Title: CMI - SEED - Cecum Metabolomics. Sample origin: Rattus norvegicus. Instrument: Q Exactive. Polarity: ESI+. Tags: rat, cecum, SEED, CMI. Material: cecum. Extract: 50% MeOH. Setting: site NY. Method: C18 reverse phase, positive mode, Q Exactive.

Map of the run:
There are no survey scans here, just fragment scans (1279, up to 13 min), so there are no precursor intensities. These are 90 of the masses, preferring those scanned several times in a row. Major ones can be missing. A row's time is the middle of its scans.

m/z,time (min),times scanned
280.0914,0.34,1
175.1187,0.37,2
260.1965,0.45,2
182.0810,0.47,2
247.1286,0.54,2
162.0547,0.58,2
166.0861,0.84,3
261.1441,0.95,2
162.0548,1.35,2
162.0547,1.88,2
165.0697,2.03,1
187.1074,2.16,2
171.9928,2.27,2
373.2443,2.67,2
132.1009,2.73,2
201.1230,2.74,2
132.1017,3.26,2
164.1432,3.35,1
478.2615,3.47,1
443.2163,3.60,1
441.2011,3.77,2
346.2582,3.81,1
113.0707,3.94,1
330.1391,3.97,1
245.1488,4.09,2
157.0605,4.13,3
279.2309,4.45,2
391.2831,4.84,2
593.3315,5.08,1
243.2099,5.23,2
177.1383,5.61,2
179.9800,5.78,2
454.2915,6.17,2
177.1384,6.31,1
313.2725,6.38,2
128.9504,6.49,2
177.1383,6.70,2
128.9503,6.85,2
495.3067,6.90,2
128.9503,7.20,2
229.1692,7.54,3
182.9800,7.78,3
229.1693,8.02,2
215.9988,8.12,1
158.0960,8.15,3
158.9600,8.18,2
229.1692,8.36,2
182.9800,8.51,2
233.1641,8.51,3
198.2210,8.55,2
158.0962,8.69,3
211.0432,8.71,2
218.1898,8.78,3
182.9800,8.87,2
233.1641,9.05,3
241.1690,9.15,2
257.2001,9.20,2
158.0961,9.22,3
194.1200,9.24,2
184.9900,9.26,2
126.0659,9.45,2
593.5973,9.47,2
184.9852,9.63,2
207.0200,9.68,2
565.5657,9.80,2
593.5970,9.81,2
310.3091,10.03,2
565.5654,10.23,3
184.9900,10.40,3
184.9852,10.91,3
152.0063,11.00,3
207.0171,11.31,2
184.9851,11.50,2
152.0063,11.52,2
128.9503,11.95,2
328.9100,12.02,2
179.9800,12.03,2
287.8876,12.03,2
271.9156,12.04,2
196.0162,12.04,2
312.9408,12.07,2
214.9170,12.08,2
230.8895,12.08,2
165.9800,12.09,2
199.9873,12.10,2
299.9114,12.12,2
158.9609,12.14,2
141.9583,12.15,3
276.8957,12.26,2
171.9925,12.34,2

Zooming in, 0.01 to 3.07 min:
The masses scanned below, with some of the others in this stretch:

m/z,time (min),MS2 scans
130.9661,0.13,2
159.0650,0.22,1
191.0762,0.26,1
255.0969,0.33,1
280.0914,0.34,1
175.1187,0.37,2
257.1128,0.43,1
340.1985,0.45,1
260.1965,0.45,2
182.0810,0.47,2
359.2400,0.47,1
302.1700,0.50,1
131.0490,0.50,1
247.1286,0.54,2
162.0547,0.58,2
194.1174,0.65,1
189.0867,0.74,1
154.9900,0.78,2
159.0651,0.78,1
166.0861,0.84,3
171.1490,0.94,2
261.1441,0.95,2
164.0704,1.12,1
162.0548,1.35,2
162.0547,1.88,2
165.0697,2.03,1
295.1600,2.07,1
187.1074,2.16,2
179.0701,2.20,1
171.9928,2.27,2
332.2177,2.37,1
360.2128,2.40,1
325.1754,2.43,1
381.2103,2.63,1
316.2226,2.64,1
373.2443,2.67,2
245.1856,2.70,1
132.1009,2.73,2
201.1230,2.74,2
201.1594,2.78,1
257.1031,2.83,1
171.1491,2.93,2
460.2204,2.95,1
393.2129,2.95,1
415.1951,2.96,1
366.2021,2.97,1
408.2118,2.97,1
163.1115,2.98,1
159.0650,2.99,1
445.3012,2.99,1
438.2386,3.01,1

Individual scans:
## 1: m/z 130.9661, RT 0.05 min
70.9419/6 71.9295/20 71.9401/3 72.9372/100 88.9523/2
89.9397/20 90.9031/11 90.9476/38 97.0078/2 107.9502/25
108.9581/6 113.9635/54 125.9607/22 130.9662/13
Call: Likely inorganic or metal-containing ion.

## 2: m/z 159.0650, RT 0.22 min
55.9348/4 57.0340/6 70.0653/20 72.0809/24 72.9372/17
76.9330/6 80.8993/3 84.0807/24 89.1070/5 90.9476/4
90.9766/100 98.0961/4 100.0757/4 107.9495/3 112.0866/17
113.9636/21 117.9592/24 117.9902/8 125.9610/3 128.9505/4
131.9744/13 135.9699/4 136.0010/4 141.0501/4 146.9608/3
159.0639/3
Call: Likely inorganic or metal-containing ion. A better scan would help confirm this.

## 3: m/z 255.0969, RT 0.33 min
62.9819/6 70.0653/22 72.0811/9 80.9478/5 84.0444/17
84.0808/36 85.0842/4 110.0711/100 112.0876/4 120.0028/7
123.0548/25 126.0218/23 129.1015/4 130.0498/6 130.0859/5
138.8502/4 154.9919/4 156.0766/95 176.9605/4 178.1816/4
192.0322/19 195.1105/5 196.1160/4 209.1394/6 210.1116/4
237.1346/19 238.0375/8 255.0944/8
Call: Tentative composition C11H15N2O5+. This ion alone may not settle the call.

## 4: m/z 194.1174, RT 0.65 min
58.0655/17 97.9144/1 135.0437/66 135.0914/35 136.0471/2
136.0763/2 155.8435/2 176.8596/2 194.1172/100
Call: C11H16NO2+; most likely C11H16NO2 as [M]+. No structure assigned.
Peaks:
- m/z 194.1172 precursor
- m/z 135.0437 C8H7O2+ loss of C3H9N
- m/z 58.0655 C3H8N+
Ranked candidates for C11H16NO2 [M]+:
- (4-carboxyphenyl)methyl-trimethylazanium, C[N+](C)(C)Cc1ccc(C(=O)O)cc1, p=0.42
- (3-carboxyphenyl)methyl-trimethylazanium, C[N+](C)(C)Cc1cccc(C(=O)O)c1, p=0.04
- none of these, p=0.54

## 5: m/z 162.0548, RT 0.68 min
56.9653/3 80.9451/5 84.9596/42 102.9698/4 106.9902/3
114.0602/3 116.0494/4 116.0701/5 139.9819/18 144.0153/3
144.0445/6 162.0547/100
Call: Tentative composition C9H8NO2+.

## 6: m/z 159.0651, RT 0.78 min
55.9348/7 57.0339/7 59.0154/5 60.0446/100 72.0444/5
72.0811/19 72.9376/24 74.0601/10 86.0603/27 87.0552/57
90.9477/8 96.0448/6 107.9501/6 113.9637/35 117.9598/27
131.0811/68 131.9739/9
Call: Tentative composition C7H11O4+. This spectrum alone may not be enough to confirm it. Much of the strong signal is not assigned to this ion.

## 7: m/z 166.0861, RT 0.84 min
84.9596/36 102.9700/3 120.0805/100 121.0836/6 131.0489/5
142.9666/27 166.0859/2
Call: Likely Phenylalanine, NC(Cc1ccccc1)C(=O)O (C9H11NO2, [M+H]+). A better scan would help confirm this.
Peaks:
- m/z 166.0859 precursor
- m/z 131.0489 C9H7O+ loss of H2O + NH3
- m/z 120.0805 C8H10N+ phenylalanine immonium
Ranked candidates for C9H11NO2 [M+H]+:
- Phenylalanine, NC(Cc1ccccc1)C(=O)O, p=0.80
- none of these, p=0.20

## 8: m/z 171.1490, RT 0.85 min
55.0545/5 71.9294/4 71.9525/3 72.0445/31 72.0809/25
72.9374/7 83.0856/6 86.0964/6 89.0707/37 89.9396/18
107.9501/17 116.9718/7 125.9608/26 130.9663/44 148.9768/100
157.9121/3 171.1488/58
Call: Tentative composition C9H19N2O+. Much of the strong signal is not assigned to this ion.

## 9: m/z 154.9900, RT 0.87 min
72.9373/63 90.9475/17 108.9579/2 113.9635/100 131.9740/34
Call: Likely inorganic or metal-containing ion.

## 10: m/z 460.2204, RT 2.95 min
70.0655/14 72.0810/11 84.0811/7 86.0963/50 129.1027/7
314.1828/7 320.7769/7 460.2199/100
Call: [M+Na]+ of C25H31N3O4; a weak lead is Dicoumaroyl Spermidine, O=C(C=Cc1ccc(O)cc1)NCCCCNCCCNC(=O)C=Cc1ccc(O)cc1 or something close to it. This ion alone may not settle the call.
Peaks:
- m/z 460.2199 precursor
- m/z 314.1828 C16H25N3NaO2+
- m/z 129.1027 C6H13N2O+
- m/z 86.0963 C5H12N+
- m/z 84.0811 C5H10N+
- m/z 72.0810 C4H10N+
- m/z 70.0655 C4H8N+

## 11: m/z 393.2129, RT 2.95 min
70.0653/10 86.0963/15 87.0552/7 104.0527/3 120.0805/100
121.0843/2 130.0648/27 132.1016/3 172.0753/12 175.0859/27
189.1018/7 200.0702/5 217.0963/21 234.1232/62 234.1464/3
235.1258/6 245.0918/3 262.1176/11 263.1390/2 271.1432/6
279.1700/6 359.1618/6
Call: [M+H]+ of C19H28N4O5; a weak lead is Asn-Phe-Leu, CC(C)CC(NC(=O)C(Cc1ccccc1)NC(=O)C(N)CC(N)=O)C(=O)O or something close to it. Likely class: Polypeptides.
Peaks:
- m/z 279.1700 C15H23N2O3+
- m/z 271.1432 C16H19N2O2+
- m/z 262.1176 C13H16N3O3+
- m/z 234.1232 C12H16N3O2+
- m/z 217.0963 C12H13N2O2+
- m/z 200.0702 C12H10NO2+
- m/z 189.1018 C11H13N2O+
- m/z 175.0859 C10H11N2O+
- m/z 172.0753 C11H10NO+
- m/z 130.0648 C9H8N+
- m/z 120.0805 C8H10N+
- m/z 87.0552 C3H7N2O+
- m/z 86.0963 C5H12N+
- m/z 70.0653 C4H8N+
Ranked candidates for C19H28N4O5 [M+H]+:
- Asn-Phe-Leu, CC(C)CC(NC(=O)C(Cc1ccccc1)NC(=O)C(N)CC(N)=O)C(=O)O, p=0.32
- Asn-Phe-Ile, CCC(C)C(NC(=O)C(Cc1ccccc1)NC(=O)C(N)CC(N)=O)C(=O)O, p=0.09
- none of these, p=0.59

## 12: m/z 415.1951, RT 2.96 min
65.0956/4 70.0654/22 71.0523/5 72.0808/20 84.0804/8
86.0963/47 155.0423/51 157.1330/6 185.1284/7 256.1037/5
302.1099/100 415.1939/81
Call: Appears at about the same time as scan 11, and together they fit one molecule, C19H28N4O5, as [M+H]+ there and [M+Na]+ here. That would make the ion C19H28N4NaO5+.
Peaks:
- m/z 415.1939 precursor
- m/z 302.1099 C13H17N3NaO4+
- m/z 185.1284 C9H17N2O2+
- m/z 157.1330 C8H17N2O+
- m/z 155.0423 C4H8N2NaO3+
- m/z 86.0963 C5H12N+
- m/z 84.0804 C5H10N+
- m/z 72.0808 C4H10N+
- m/z 70.0654 C4H8N+

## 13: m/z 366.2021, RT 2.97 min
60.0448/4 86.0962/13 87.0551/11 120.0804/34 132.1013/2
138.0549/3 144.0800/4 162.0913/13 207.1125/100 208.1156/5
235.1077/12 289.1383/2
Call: C18H28N3O5+; most likely C18H27N3O5 as [M+H]+. No structure assigned. Likely class: Polypeptides.
Peaks:
- m/z 235.1077 C12H15N2O3+
- m/z 207.1125 C11H15N2O2+
- m/z 162.0913 C10H12NO+
- m/z 120.0804 C8H10N+
- m/z 87.0551 C3H7N2O+
- m/z 86.0962 C5H12N+
Ranked candidates for C18H27N3O5 [M+H]+:
- Ser-Phe-Leu, CC(C)CC(NC(=O)C(Cc1ccccc1)NC(=O)C(N)CO)C(=O)O, p=0.20
- Ser-Phe-Ile, CCC(C)C(NC(=O)C(Cc1ccccc1)NC(=O)C(N)CO)C(=O)O, p=0.14
- none of these, p=0.66

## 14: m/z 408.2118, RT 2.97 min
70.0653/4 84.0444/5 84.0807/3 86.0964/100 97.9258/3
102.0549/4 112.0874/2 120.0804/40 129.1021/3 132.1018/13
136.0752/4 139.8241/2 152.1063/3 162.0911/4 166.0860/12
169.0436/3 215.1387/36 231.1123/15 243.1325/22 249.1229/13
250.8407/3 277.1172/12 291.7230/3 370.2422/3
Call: [M+H]+ of C20H29N3O6; a weak lead is Ile-Glu-Phe, CCC(C)C(N)C(=O)NC(CCC(=O)O)C(=O)NC(Cc1ccccc1)C(=O)O or something close to it.
Peaks:
- m/z 277.1172 C14H17N2O4+
- m/z 249.1229 C13H17N2O3+
- m/z 243.1325 C11H19N2O4+
- m/z 231.1123 C13H15N2O2+
- m/z 215.1387 C10H19N2O3+
- m/z 166.0860 C9H12NO2+
- m/z 136.0752 C8H10NO+
- m/z 132.1018 C6H14NO2+
- m/z 120.0804 C8H10N+
- m/z 86.0964 C5H12N+
- m/z 84.0444 C4H6NO+
Ranked candidates for C20H29N3O6 [M+H]+:
- Ile-Glu-Phe, CCC(C)C(N)C(=O)NC(CCC(=O)O)C(=O)NC(Cc1ccccc1)C(=O)O, p=0.34
- Leu-Glu-Phe, CC(C)CC(N)C(=O)NC(CCC(=O)O)C(=O)NC(Cc1ccccc1)C(=O)O, p=0.09
- Glu-Ile-Phe, CCC(C)C(NC(=O)C(N)CCC(=O)O)C(=O)NC(Cc1ccccc1)C(=O)O, p=0.04
- none of these, p=0.53

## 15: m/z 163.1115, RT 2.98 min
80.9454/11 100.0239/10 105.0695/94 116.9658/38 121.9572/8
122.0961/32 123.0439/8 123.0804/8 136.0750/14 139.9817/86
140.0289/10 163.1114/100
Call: Tentative composition C11H15O+.

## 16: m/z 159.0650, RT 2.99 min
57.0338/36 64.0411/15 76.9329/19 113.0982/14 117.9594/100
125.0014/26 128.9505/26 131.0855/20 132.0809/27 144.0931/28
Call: Likely inorganic or metal-containing ion. A better scan would help confirm this.

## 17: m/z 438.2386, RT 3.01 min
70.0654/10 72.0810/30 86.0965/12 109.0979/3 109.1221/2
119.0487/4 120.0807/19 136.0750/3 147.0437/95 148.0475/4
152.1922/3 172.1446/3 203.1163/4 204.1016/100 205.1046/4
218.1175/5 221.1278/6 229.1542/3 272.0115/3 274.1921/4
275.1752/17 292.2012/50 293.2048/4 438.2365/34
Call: Appears at about the same time as scan 10, and together they fit one molecule, C25H31N3O4, as [M+Na]+ there and [M+H]+ here. Tentative: Dicoumaroyl Spermidine (C25H31N3O4, [M+H]+), O=C(C=Cc1ccc(O)cc1)NCCCCNCCCNC(=O)C=Cc1ccc(O)cc1, or a close isomer. Compound class: Benzenoids > Benzene and substituted derivatives.
Peaks:
- m/z 438.2365 precursor
- m/z 292.2012 C16H26N3O2+
- m/z 275.1752 C16H23N2O2+
- m/z 221.1278 C12H17N2O2+
- m/z 204.1016 C12H14NO2+
- m/z 172.1446 C8H18N3O+
- m/z 147.0437 C9H7O2+
- m/z 119.0487 C8H7O+
- m/z 72.0810 C4H10N+

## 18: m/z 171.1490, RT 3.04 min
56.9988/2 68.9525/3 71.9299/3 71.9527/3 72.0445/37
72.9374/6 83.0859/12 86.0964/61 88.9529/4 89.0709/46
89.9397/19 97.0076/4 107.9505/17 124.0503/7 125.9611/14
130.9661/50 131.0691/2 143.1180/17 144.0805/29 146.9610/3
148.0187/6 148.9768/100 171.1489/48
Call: Tentative composition C9H19N2O+.

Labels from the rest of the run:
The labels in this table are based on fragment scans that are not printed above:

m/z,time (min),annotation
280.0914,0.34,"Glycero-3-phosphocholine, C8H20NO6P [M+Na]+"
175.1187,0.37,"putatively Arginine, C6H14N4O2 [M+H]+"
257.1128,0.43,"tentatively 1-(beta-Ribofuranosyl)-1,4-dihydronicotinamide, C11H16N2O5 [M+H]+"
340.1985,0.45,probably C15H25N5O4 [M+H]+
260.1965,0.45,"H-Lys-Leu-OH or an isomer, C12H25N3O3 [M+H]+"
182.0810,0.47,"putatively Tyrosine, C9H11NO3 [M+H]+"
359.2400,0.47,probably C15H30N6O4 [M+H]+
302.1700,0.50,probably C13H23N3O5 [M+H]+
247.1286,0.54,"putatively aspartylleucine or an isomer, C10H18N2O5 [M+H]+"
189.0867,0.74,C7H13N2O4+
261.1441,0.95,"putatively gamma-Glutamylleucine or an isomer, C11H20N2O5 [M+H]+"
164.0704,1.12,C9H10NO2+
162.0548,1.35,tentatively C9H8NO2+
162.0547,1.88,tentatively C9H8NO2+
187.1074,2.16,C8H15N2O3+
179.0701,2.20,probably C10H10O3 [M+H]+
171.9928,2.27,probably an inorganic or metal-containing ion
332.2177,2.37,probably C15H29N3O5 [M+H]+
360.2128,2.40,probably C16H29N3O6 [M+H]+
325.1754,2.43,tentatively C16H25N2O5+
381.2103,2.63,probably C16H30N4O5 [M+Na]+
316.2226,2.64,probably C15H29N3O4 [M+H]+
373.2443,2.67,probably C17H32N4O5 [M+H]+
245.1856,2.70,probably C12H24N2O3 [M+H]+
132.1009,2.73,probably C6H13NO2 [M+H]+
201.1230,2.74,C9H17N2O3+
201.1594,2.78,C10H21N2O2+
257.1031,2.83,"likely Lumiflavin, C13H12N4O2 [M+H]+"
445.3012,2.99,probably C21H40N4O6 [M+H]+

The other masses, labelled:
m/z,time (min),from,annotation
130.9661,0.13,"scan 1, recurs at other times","probably an inorganic or metal-containing ion (perhaps background, or a peak's tail)"
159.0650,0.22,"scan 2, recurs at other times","probably an inorganic or metal-containing ion (perhaps background, or a peak's tail)"
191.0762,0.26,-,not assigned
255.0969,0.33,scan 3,tentatively C11H15N2O5+
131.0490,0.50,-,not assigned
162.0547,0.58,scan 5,tentatively C9H8NO2+
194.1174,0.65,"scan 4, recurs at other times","probably C11H16NO2 [M]+ (perhaps background, or a peak's tail)"
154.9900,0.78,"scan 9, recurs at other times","probably an inorganic or metal-containing ion (perhaps background, or a peak's tail)"
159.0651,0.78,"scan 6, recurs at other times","tentatively C7H11O4+ (the spectrum may be mixed) (perhaps background, or a peak's tail)"
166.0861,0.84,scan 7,"likely Phenylalanine, C9H11NO2 [M+H]+"
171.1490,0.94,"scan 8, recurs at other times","tentatively C9H19N2O+ (the spectrum may be mixed) (perhaps background, or a peak's tail)"
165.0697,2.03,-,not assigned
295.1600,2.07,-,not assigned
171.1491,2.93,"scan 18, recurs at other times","tentatively C9H19N2O+ (perhaps background, or a peak's tail)"
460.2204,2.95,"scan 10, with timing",probably [M+Na]+ of the molecule that gives 438.2386 (tentatively Dicoumaroyl Spermidine or an isomer)
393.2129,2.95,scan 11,"tentatively Asn-Phe-Leu or an isomer, C19H28N4O5 [M+H]+"
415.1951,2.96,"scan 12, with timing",probably [M+Na]+ of the molecule that gives 393.2129 (tentatively Asn-Phe-Leu or an isomer)
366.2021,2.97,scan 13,probably C18H27N3O5 [M+H]+
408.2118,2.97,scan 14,"tentatively Ile-Glu-Phe or an isomer, C20H29N3O6 [M+H]+"
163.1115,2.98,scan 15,tentatively C11H15O+
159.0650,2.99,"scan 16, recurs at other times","probably an inorganic or metal-containing ion (perhaps background, or a peak's tail)"
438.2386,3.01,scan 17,"tentatively Dicoumaroyl Spermidine or an isomer, C25H31N3O4 [M+H]+"

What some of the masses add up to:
- At 2.95 min, 2 masses probably come from one molecule, tentatively Asn-Phe-Leu or an isomer (C19H28N4O5): 393.2129 [M+H]+ and 415.1951 [M+Na]+.
- At 3.01 min, 2 masses probably come from one molecule, tentatively Dicoumaroyl Spermidine or an isomer (C25H31N3O4): 438.2386 [M+H]+ and 460.2204 [M+Na]+.